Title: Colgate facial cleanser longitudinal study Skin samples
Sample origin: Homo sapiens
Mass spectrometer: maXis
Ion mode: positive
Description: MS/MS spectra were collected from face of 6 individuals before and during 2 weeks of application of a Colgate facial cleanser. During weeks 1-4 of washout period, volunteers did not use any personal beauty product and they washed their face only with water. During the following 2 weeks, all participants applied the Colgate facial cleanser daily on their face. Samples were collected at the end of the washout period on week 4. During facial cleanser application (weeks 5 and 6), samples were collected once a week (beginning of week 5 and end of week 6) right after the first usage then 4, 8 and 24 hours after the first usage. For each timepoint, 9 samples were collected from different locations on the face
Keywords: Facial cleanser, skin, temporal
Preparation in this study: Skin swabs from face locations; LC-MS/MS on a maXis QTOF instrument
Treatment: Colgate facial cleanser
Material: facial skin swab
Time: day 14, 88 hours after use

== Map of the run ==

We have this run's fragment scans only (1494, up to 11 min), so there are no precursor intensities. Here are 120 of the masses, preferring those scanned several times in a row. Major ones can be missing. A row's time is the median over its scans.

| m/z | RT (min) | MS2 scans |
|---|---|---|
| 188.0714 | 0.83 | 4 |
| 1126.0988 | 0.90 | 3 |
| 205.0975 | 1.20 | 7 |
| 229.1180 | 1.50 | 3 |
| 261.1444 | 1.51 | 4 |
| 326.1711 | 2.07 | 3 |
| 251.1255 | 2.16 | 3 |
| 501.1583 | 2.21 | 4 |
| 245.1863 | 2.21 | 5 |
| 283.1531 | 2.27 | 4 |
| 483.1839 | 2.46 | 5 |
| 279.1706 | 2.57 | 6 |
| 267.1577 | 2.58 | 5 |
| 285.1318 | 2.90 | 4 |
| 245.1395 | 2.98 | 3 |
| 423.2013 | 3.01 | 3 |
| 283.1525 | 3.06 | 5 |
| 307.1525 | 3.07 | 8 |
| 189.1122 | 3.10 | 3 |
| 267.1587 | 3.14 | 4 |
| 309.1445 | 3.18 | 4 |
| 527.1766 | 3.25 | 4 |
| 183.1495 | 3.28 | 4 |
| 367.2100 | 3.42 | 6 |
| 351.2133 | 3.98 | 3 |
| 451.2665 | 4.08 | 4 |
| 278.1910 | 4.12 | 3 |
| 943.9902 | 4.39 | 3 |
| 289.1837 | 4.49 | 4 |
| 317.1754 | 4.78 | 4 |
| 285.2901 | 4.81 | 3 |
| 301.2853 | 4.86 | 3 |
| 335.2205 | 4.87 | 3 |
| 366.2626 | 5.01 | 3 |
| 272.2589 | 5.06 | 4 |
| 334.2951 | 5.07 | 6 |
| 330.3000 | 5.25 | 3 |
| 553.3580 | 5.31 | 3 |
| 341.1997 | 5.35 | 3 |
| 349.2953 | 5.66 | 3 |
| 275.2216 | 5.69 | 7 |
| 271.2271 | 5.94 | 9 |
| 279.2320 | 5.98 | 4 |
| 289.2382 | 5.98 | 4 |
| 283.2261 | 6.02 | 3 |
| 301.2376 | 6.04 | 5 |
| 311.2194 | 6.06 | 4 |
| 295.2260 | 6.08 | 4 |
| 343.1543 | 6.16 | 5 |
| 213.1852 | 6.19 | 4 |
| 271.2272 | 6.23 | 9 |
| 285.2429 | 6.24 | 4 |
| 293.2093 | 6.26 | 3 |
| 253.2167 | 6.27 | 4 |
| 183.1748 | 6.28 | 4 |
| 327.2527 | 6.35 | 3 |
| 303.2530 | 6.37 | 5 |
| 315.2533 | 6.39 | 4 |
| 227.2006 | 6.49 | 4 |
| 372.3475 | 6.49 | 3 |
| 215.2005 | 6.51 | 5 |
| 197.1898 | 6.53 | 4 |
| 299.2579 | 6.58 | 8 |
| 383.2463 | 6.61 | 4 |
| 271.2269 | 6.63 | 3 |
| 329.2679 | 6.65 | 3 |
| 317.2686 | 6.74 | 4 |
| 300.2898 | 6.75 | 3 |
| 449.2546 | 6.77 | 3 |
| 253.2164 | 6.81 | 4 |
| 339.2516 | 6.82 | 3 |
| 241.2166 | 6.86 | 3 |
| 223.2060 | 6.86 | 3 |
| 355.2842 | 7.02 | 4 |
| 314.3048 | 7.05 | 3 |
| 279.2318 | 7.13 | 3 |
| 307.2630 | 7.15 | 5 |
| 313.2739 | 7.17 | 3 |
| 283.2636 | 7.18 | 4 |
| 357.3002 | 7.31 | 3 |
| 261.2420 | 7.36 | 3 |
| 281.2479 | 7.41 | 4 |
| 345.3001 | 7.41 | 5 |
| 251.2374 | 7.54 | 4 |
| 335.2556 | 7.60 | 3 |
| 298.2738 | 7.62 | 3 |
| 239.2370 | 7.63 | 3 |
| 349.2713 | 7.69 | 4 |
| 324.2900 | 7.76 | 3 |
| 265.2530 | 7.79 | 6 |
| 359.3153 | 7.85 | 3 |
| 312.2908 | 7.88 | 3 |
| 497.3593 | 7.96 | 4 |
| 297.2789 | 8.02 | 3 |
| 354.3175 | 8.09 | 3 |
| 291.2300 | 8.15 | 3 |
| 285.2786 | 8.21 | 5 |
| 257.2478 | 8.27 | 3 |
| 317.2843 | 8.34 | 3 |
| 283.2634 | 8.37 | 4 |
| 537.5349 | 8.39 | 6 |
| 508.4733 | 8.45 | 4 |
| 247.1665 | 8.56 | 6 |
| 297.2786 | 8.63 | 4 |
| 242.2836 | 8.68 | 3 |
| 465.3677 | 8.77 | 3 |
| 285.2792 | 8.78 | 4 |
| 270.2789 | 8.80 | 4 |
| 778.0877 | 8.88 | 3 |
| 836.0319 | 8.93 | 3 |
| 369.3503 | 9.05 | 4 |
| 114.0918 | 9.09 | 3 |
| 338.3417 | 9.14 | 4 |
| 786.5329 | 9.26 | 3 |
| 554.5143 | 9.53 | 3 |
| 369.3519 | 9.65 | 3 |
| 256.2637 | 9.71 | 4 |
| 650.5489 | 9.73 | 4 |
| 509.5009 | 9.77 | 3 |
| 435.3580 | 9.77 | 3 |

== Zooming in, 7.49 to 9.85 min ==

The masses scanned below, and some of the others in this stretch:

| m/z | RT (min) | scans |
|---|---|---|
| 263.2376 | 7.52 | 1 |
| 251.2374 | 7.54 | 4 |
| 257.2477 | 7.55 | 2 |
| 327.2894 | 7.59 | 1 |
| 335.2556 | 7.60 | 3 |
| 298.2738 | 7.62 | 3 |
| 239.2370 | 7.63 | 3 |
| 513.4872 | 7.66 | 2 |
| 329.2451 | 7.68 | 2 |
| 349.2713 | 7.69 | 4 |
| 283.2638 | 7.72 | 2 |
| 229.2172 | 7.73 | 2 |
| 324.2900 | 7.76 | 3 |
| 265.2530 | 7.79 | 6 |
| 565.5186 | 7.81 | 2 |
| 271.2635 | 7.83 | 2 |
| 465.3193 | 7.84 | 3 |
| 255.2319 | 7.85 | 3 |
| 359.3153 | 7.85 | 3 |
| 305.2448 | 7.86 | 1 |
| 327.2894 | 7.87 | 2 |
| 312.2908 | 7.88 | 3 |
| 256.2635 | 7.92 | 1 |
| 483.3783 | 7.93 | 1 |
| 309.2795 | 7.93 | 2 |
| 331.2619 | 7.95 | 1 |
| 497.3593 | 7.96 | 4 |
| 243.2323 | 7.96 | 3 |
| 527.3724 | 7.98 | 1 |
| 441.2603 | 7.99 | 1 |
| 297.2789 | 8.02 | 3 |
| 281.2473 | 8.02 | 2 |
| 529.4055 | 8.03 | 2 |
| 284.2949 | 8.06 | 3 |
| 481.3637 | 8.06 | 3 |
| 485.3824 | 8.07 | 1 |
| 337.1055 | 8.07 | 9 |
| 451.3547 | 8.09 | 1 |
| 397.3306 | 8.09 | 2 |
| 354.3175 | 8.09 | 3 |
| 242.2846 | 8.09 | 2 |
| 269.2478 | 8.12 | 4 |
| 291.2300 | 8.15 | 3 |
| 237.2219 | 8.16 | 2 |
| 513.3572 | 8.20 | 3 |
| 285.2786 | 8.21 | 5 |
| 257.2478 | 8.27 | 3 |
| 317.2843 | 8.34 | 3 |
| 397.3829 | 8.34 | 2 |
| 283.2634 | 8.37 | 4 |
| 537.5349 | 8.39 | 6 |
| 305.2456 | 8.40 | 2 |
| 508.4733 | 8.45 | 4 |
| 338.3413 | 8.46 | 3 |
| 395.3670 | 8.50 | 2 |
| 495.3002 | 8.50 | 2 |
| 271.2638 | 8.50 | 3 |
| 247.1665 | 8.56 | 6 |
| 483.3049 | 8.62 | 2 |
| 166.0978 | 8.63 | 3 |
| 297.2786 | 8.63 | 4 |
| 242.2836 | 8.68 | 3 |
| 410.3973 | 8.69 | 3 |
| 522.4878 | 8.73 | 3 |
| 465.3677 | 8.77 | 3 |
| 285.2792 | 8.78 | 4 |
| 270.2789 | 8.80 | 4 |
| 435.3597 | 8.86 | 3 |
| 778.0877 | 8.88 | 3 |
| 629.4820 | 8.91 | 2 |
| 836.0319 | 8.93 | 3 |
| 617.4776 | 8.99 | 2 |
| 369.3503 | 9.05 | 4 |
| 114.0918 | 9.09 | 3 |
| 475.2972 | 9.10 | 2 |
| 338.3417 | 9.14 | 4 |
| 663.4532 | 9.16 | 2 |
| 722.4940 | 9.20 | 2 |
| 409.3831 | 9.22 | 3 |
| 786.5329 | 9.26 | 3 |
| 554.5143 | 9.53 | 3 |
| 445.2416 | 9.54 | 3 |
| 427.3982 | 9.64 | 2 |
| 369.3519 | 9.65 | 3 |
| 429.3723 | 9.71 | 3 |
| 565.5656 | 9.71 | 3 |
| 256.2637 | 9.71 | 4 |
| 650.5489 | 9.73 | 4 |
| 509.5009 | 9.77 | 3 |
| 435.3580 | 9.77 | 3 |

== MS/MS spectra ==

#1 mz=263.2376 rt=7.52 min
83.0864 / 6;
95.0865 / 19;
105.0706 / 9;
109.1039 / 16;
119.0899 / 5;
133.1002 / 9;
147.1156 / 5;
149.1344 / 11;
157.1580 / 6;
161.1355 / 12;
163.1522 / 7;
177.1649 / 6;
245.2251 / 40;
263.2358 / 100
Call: Ion formula C18H31O+; adduct and structure open. Estimated probability 1.00. Likely class: Fatty Acyls.
Peak assignments: 83.0864: C6H11+ loss of C12H20O | 95.0865: C7H11+ loss of C11H20O | 105.0706: C8H9+ loss of C10H22O | 133.1002: C10H13+ loss of C8H18O | 147.1156: C11H15+ loss of C7H16O | 157.1580: C10H21O+ loss of C8H10 | 177.1649: C13H21+ loss of C5H10O | 245.2251: C18H29+ loss of H2O | 263.2358: precursor

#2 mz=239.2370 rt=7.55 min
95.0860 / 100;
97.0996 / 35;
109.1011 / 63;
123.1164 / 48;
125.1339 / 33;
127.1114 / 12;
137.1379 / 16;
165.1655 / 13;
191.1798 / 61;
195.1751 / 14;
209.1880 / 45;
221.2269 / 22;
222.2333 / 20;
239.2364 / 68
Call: Ion formula C16H31O+; adduct and structure open. Estimated probability 1.00.
Peak assignments: 95.0860: C7H11+ loss of C9H20O | 109.1011: C8H13+ loss of C8H18O | 123.1164: C9H15+ loss of C7H16O | 127.1114: C8H15O+ loss of C8H16 | 191.1798: C14H23+ | 195.1751: C13H23O+ loss of C3H8 | 209.1880: C14H25O+ loss of C2H6 | 221.2269: C16H29+ loss of H2O | 239.2364: precursor

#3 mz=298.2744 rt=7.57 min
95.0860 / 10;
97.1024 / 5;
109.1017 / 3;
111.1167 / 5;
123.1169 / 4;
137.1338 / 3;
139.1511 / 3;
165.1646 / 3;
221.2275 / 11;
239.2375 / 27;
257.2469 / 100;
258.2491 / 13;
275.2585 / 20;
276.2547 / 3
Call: Ion formula C18H36NO2+; adduct and structure open. Estimated probability 0.95.
Peak assignments: 95.0860: C7H11+ | 111.1167: C8H15+ loss of C10H21NO2 | 123.1169: C9H15+ loss of C9H21NO2 | 221.2275: C16H29+ loss of C2H7NO2 | 239.2375: C16H31O+ loss of C2H5NO | 257.2469: C16H33O2+ loss of C2H3N

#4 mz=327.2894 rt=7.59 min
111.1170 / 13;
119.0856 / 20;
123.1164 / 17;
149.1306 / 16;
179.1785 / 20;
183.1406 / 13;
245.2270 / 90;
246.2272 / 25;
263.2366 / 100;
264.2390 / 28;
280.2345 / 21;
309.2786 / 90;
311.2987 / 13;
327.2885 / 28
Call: Ion formula C20H39O3+; adduct and structure open. Estimated probability 1.00. Likely class: Fatty Acyls.
Peak assignments: 111.1170: C8H15+ | 119.0856: C9H11+ | 123.1164: C9H15+ | 179.1785: C13H23+ loss of C7H16O3 | 245.2270: C18H29+ | 263.2366: C18H31O+ | 309.2786: C20H37O2+ loss of H2O | 327.2885: precursor

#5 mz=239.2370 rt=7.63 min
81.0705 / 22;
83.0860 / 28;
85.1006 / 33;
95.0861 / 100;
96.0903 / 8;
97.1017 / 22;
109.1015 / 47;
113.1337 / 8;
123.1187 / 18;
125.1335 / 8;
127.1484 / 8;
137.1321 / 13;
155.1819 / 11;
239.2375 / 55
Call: Ion formula C16H31O+; adduct and structure open. Estimated probability 1.00. Likely class: Fatty Acyls. May be an in-source fragment.
Peak assignments: 81.0705: C6H9+ loss of C10H22O | 83.0860: C6H11+ loss of C10H20O | 85.1006: C6H13+ loss of C10H18O | 95.0861: C7H11+ loss of C9H20O | 97.1017: C7H13+ loss of C9H18O | 109.1015: C8H13+ loss of C8H18O | 125.1335: C9H17+ loss of C7H14O | 127.1484: C9H19+ loss of C7H12O | 137.1321: C10H17+ loss of C6H14O | 239.2375: precursor

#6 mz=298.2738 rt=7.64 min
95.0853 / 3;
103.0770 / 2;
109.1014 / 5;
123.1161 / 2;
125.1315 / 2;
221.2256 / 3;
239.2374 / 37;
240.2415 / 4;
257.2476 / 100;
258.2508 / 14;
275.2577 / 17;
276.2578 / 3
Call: Ion formula C18H36NO2+; adduct and structure open. Estimated probability 0.95.
Peak assignments: 109.1014: C8H13+ loss of C10H23NO2 | 239.2374: C16H31O+ loss of C2H5NO | 257.2476: C16H33O2+ loss of C2H3N

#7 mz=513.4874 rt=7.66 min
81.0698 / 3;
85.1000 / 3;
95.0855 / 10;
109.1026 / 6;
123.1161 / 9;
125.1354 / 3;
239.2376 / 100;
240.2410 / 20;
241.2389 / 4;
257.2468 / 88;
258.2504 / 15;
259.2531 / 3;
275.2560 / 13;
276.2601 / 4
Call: Ion formula C32H65O4+; adduct and structure open. Estimated probability 1.00.
Peak assignments: 95.0855: C7H11+ | 123.1161: C9H15+ | 239.2376: C16H31O+ | 257.2468: C16H33O2+ | 275.2560: C16H35O3+

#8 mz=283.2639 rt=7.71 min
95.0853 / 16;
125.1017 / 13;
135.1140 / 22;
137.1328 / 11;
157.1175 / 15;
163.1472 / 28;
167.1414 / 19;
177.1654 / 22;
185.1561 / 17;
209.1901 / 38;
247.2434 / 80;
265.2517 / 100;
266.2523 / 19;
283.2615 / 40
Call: Likely formula C18H34O2 ([M+H]+, ion C18H35O2+). Estimated probability 0.92. Likely class: Fatty Acyls.
Peak assignments: 95.0853: C7H11+ loss of C11H24O2 | 137.1328: C10H17+ loss of C8H18O2 | 167.1414: C11H19O+ loss of C7H16O | 209.1901: C14H25O+ loss of C4H10O | 247.2434: C18H31+ loss of 2 H2O | 265.2517: C18H33O+ loss of H2O | 283.2615: precursor

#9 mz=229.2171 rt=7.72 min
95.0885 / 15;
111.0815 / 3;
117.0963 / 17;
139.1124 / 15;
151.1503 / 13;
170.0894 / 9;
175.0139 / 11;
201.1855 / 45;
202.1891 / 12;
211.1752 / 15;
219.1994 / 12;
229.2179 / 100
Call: Tentative composition C14H29O2+. A better scan would help confirm this.

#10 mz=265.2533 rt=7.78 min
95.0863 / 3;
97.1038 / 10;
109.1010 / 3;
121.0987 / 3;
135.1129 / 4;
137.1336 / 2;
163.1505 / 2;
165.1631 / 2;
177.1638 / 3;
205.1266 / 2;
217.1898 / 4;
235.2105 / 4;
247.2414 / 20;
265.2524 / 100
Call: Comes out with scan 8, and together they fit one molecule, C18H34O2, as [M+H]+ there and [M+H-H2O]+ here. That would make the ion C18H33O+.
Peak assignments: 95.0863: C7H11+ loss of C11H22O | 109.1010: C8H13+ loss of C10H20O | 165.1631: C12H21+ loss of C6H12O | 177.1638: C13H21+ loss of C5H12O | 247.2414: C18H31+ loss of H2O | 265.2524: precursor

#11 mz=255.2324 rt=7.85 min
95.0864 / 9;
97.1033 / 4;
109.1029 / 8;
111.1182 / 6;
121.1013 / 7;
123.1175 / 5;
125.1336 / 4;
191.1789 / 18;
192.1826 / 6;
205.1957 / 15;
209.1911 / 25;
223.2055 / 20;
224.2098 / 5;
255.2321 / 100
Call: Ion formula C16H31O2+; adduct and structure open. Estimated probability 1.00. Likely class: Fatty Acyls.
Peak assignments: 95.0864: C7H11+ loss of C9H20O2 | 121.1013: C9H13+ | 123.1175: C9H15+ loss of C7H16O2 | 125.1336: C9H17+ loss of C7H14O2 | 191.1789: C14H23+ | 205.1957: C15H25+ | 209.1911: C14H25O+ loss of C2H6O | 223.2055: C15H27O+ loss of CH4O | 255.2321: precursor

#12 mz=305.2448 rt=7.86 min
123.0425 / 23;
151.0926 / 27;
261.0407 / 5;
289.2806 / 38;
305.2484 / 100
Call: Tentative composition C20H33O2+. A better scan would help confirm this.

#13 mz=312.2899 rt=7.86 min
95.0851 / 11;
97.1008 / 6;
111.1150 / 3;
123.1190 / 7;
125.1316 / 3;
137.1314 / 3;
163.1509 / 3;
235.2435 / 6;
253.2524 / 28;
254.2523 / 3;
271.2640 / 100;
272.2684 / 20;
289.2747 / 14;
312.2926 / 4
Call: Ion formula C19H38NO2+; adduct and structure open. Estimated probability 0.97.
Peak assignments: 95.0851: C7H11+ | 97.1008: C7H13+ | 235.2435: C17H31+ loss of C2H7NO2 | 253.2524: C17H33O+ loss of C2H5NO | 271.2640: C17H35O2+ loss of C2H3N | 312.2926: precursor

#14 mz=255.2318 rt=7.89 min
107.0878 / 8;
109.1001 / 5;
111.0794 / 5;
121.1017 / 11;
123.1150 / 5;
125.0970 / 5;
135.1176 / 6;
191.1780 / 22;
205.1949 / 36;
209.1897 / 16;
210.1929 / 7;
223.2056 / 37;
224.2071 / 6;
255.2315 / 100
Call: Ion formula C16H31O2+; adduct and structure open. Estimated probability 1.00. Likely class: Fatty Acyls.
Peak assignments: 109.1001: C8H13+ loss of C8H18O2 | 111.0794: C7H11O+ loss of C9H20O | 121.1017: C9H13+ | 125.0970: C8H13O+ loss of C8H18O | 135.1176: C10H15+ | 191.1780: C14H23+ | 205.1949: C15H25+ | 209.1897: C14H25O+ loss of C2H6O | 223.2056: C15H27O+ loss of CH4O | 255.2315: precursor

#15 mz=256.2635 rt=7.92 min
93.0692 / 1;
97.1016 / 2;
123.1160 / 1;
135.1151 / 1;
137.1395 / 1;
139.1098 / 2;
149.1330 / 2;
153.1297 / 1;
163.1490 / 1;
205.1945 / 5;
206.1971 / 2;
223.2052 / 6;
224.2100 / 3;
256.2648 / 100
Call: Tentative composition C16H34NO+. A better scan would help confirm this.

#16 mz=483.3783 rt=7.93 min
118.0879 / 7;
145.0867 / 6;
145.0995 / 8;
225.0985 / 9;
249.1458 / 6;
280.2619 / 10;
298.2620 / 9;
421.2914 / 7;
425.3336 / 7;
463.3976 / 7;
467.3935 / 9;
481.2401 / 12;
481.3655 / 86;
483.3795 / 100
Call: Tentative composition C30H52NaO3+. A better scan would help confirm this.

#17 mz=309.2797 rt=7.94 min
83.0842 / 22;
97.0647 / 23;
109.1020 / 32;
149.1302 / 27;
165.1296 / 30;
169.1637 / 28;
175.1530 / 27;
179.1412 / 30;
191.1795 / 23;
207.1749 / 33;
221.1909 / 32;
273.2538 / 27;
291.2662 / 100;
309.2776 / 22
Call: Ion formula C20H37O2+; adduct and structure open. Much of the strong signal is not assigned to this ion.

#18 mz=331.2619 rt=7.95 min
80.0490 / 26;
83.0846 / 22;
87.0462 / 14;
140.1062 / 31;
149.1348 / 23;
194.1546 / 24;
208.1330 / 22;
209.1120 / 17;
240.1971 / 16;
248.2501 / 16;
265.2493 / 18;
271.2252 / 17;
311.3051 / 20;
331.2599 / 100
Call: Ion formula C20H36NaO2+; adduct and structure open. This ion alone may not settle the call.

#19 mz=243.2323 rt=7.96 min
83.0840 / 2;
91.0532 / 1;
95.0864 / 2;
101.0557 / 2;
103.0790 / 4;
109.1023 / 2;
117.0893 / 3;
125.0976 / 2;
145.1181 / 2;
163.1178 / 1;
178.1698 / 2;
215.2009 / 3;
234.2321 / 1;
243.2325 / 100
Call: Likely formula C15H30O2 ([M+H]+, ion C15H31O2+).

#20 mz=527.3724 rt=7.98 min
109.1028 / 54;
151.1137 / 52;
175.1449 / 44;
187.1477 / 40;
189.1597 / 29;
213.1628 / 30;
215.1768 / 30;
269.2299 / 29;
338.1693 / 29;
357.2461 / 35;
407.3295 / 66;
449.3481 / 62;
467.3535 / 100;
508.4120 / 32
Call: Tentative composition C33H51O5+. A better scan would help confirm this. Much of the strong signal is not assigned to this ion.

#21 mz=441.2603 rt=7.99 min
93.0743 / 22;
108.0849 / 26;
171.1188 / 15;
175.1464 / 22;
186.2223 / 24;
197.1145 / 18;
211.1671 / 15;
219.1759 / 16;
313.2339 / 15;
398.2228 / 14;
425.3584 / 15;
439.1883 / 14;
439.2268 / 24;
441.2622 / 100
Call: Tentative composition C27H37O5+. A better scan would help confirm this.

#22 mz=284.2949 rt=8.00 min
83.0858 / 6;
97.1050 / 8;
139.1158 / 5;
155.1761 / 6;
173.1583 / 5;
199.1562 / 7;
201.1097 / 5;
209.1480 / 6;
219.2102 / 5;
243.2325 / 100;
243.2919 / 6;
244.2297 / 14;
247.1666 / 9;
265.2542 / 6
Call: Ion formula C18H38NO+; adduct and structure open. A better scan would help confirm this. Much of the strong signal is not assigned to this ion.

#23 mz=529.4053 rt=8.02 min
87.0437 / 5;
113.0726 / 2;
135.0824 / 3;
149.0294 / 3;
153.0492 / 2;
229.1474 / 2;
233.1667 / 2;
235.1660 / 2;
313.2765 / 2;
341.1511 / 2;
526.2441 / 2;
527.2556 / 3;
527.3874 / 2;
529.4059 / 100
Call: Ion formula C28H58NaO7+; adduct and structure open. This ion alone may not settle the call.

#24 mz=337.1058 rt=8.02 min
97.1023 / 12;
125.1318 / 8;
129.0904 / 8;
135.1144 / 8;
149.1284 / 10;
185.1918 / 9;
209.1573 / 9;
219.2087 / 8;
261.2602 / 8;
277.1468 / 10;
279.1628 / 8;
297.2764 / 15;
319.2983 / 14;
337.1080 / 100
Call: Small ions: 125.1318 C9H17+, 97.1023 C7H13+.

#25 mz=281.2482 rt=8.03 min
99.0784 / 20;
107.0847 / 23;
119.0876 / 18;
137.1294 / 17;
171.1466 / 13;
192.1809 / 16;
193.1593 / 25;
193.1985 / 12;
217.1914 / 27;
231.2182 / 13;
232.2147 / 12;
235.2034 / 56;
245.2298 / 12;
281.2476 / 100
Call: Tentatively the lipid FA 16:2 ethyl ester (C18H32O2, [M+H]+).

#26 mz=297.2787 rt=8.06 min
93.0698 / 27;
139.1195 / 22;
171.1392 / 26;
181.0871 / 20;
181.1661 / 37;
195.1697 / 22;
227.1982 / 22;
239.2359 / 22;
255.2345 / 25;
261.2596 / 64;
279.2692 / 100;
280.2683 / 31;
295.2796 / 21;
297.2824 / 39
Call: Ion formula C19H37O2+; adduct and structure open.

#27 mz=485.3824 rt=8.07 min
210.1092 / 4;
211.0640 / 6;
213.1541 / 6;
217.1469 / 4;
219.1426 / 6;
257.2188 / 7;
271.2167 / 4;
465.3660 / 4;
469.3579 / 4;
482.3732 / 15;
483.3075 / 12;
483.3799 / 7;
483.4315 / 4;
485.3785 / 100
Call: Tentative composition C26H54NaO6+. This ion alone may not settle the call.

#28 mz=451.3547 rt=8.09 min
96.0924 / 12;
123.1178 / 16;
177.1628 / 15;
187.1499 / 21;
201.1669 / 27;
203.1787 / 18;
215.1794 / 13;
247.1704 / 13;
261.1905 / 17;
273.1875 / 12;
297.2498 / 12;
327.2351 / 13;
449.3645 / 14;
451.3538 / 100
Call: Ion formula C31H47O2+; adduct and structure open. A better scan would help confirm this.

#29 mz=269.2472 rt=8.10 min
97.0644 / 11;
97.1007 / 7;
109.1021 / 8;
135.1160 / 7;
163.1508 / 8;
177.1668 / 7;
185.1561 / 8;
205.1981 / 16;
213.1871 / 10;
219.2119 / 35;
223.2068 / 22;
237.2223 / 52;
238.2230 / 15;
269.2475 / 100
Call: Tentatively the lipid FA 16:1 methyl ester (C17H32O2, [M+H]+). Estimated probability 0.59.
Peak assignments: 97.0644: C6H9O+ loss of C11H24O | 97.1007: C7H13+ loss of C10H20O2 | 109.1021: C8H13+ loss of C9H20O2 | 135.1160: C10H15+ | 219.2119: C16H27+ | 223.2068: C15H27O+ loss of C2H6O | 237.2223: C16H29O+ loss of CH4O | 269.2475: precursor

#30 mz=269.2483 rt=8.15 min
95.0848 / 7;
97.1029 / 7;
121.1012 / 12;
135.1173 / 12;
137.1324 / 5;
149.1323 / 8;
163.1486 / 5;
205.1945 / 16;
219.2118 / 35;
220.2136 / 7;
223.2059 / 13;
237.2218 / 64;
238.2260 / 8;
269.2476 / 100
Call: Ion formula C17H33O2+; adduct and structure open. Estimated probability 1.00. Likely class: Fatty Acyls. May be an in-source fragment.
Peak assignments: 95.0848: C7H11+ loss of C10H22O2 | 121.1012: C9H13+ | 135.1173: C10H15+ | 137.1324: C10H17+ loss of C7H16O2 | 205.1945: C15H25+ | 219.2118: C16H27+ | 223.2059: C15H27O+ loss of C2H6O | 237.2218: C16H29O+ loss of CH4O | 269.2476: precursor

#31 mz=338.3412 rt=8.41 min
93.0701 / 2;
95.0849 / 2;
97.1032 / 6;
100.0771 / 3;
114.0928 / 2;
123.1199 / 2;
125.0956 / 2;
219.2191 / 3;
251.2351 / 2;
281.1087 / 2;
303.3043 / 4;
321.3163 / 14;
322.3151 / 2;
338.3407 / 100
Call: Ion formula C22H44NO+; adduct and structure open. Estimated probability 0.99.
Peak assignments: 93.0701: C7H9+ | 95.0849: C7H11+ | 125.0956: C8H13O+ | 251.2351: C17H31O+ loss of C5H13N | 303.3043: C22H39+ loss of H2O + NH3 | 321.3163: C22H41O+ loss of NH3 | 338.3407: precursor

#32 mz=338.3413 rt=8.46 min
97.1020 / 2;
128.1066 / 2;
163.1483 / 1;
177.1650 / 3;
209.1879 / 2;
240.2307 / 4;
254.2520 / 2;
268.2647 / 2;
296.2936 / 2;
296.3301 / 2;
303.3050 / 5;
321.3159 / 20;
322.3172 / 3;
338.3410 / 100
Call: Ion formula C22H44NO+; adduct and structure open. Estimated probability 1.00.
Peak assignments: 97.1020: C7H13+ | 128.1066: C7H14NO+ | 163.1483: C12H19+ | 177.1650: C13H21+ | 209.1879: C14H25O+ loss of C8H19N | 240.2307: C15H30NO+ loss of C7H14 | 268.2647: C17H34NO+ loss of C5H10 | 296.2936: C19H38NO+ loss of C3H6 | 296.3301: C20H42N+ loss of C2H2O | 303.3050: C22H39+ loss of H2O + NH3 | 321.3159: C22H41O+ loss of NH3 | 338.3410: precursor

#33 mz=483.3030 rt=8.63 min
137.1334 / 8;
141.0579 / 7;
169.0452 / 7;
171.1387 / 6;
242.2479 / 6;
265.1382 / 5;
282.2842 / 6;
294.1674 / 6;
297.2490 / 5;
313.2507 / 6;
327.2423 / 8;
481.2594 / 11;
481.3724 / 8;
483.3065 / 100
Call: Small ions: 171.1387 C10H19O2+, 137.1334 C10H17+.

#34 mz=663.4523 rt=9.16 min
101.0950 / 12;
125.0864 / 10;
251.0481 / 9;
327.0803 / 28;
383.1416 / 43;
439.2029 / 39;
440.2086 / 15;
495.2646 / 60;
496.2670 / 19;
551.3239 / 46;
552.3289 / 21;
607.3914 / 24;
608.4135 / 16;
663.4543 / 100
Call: Formula C42H63O4P, ion [M+H]+. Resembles Tris(2,4-di-tert-butylphenyl)phosphate (CC(C)(C)c1ccc(OP(=O)(Oc2ccc(C(C)(C)C)cc2C(C)(C)C)Oc2ccc(C(C)(C)C)cc2C(C)(C)C)c(C(C)(C)C)c1) but not peak for peak; possibly an isomer. (Organic acids and derivatives > Organic phosphoric acids and derivatives).
Peak assignments: 383.1416: C22H24O4P+ | 439.2029: C26H32O4P+ | 495.2646: C30H40O4P+ loss of C12H24 | 607.3914: C38H56O4P+ loss of C4H8 | 663.4543: precursor

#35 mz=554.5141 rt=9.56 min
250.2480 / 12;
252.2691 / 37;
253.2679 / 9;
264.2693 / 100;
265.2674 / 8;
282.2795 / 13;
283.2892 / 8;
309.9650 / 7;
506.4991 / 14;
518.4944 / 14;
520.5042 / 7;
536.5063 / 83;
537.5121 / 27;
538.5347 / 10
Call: Likely formula C34H67NO4 ([M+H]+, ion C34H68NO4+). Estimated probability 0.95. Likely class: Organooxygen compounds.
Peak assignments: 252.2691: C17H34N+ | 264.2693: C18H34N+ | 282.2795: C18H36NO+ | 518.4944: C34H64NO2+ loss of 2 H2O | 536.5063: C34H66NO3+ loss of H2O

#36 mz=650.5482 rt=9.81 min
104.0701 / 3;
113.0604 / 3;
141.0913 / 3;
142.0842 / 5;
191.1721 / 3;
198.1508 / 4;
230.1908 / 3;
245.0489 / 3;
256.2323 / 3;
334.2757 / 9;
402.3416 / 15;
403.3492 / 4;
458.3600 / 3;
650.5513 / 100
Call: Small ions: 113.0604 C6H9O2+, 104.0701 C4H10NO2+.

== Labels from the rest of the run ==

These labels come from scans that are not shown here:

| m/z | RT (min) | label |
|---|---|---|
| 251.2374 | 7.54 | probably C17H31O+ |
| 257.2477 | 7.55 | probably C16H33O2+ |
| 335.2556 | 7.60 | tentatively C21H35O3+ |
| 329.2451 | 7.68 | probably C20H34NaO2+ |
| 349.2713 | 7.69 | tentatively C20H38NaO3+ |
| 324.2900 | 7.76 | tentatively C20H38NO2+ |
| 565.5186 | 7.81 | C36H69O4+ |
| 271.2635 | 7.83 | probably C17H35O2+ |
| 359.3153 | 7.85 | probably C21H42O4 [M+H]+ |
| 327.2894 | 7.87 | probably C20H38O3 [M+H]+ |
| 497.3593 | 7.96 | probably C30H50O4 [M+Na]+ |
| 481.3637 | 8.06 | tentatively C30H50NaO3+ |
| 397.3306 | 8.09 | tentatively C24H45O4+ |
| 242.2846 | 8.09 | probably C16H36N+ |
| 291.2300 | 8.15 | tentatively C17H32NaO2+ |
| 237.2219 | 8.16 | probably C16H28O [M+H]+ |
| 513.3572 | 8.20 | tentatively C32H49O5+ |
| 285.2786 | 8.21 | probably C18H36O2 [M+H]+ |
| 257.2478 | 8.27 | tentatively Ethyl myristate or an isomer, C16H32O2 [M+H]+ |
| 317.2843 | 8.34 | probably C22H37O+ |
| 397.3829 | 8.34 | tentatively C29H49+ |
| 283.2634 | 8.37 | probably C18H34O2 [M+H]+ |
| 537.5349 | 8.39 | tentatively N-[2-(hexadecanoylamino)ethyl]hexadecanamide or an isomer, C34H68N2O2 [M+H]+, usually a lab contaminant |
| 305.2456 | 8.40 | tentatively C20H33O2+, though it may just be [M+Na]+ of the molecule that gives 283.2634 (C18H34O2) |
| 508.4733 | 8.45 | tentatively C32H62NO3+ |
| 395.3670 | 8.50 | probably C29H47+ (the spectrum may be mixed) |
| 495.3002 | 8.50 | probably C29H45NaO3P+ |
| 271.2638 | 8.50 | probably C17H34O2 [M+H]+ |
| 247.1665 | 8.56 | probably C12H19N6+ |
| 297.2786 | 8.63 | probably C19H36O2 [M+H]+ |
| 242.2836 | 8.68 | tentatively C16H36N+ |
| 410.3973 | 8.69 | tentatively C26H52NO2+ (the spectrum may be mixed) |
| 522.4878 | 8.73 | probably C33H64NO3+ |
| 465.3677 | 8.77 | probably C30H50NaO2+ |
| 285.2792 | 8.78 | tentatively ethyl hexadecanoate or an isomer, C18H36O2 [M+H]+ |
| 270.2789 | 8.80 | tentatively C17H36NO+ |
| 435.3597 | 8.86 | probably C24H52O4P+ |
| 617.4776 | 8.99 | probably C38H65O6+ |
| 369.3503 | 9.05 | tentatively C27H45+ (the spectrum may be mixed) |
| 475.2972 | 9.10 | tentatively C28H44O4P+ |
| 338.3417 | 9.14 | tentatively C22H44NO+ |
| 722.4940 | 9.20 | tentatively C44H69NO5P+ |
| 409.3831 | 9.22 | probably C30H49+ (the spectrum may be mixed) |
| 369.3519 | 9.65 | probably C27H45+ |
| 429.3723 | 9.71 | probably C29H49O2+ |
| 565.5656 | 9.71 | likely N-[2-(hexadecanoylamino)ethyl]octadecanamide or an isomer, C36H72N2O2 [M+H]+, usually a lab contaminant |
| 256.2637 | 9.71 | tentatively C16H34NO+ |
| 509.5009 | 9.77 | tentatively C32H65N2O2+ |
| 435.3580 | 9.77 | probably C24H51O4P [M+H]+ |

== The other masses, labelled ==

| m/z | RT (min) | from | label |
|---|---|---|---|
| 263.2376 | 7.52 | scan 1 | C18H31O+ |
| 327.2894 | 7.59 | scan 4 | C20H39O3+ |
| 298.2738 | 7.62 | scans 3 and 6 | C18H36NO2+ |
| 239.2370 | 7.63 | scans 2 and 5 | C16H31O+ |
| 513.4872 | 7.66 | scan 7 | C32H65O4+ |
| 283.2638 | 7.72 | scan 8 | probably C18H34O2 [M+H]+ |
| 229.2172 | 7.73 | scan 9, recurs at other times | tentatively C14H29O2+ (perhaps background, or a peak's tail) |
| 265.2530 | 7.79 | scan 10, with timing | probably [M+H-H2O]+ of the molecule that gives 283.2638 (C18H34O2) |
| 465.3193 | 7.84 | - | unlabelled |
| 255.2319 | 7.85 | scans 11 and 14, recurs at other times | C16H31O2+ (perhaps background, or a peak's tail) |
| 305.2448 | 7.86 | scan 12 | tentatively C20H33O2+ |
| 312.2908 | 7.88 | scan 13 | C19H38NO2+ |
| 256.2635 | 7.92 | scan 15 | tentatively C16H34NO+ |
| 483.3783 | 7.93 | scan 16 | tentatively C30H52NaO3+ |
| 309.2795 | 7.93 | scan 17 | probably C20H37O2+ (the spectrum may be mixed) |
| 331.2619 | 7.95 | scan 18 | probably C20H36NaO2+ |
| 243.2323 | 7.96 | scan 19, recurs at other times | probably C15H30O2 [M+H]+ (perhaps background, or a peak's tail) |
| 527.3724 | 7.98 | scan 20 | tentatively C33H51O5+ (the spectrum may be mixed) |
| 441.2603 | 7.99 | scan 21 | tentatively C27H37O5+ |
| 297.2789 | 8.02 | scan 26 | probably C19H37O2+ |
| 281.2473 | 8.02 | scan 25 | tentatively FA 16:2 ethyl ester, C18H32O2 [M+H]+ |
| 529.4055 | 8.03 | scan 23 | probably C28H58NaO7+ |
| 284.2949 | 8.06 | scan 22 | probably C18H38NO+ (the spectrum may be mixed) |
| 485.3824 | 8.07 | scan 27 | tentatively C26H54NaO6+ |
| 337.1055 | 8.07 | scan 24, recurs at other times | unlabelled (perhaps background, or a peak's tail) |
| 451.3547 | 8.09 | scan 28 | probably C31H47O2+ |
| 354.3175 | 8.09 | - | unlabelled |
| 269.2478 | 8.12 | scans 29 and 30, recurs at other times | tentatively FA 16:1 methyl ester, C17H32O2 [M+H]+ (perhaps background, or a peak's tail) |
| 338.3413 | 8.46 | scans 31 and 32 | C22H44NO+ |
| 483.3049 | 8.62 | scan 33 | unlabelled |
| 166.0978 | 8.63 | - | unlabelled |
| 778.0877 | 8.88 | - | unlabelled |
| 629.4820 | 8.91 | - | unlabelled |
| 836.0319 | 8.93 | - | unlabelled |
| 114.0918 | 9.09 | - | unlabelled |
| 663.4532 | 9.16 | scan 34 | tentatively Tris(2,4-di-tert-butylphenyl)phosphate or an isomer, C42H63O4P [M+H]+, usually a lab contaminant |
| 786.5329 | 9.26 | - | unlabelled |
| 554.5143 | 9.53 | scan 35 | probably C34H67NO4 [M+H]+ |
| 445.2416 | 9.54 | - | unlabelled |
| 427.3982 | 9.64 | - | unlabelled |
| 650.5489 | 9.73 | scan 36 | unlabelled |

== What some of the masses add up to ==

- At 7.72 min, 2 masses probably come from one molecule, C18H34O2: 283.2638 [M+H]+ and 265.2530 [M+H-H2O]+.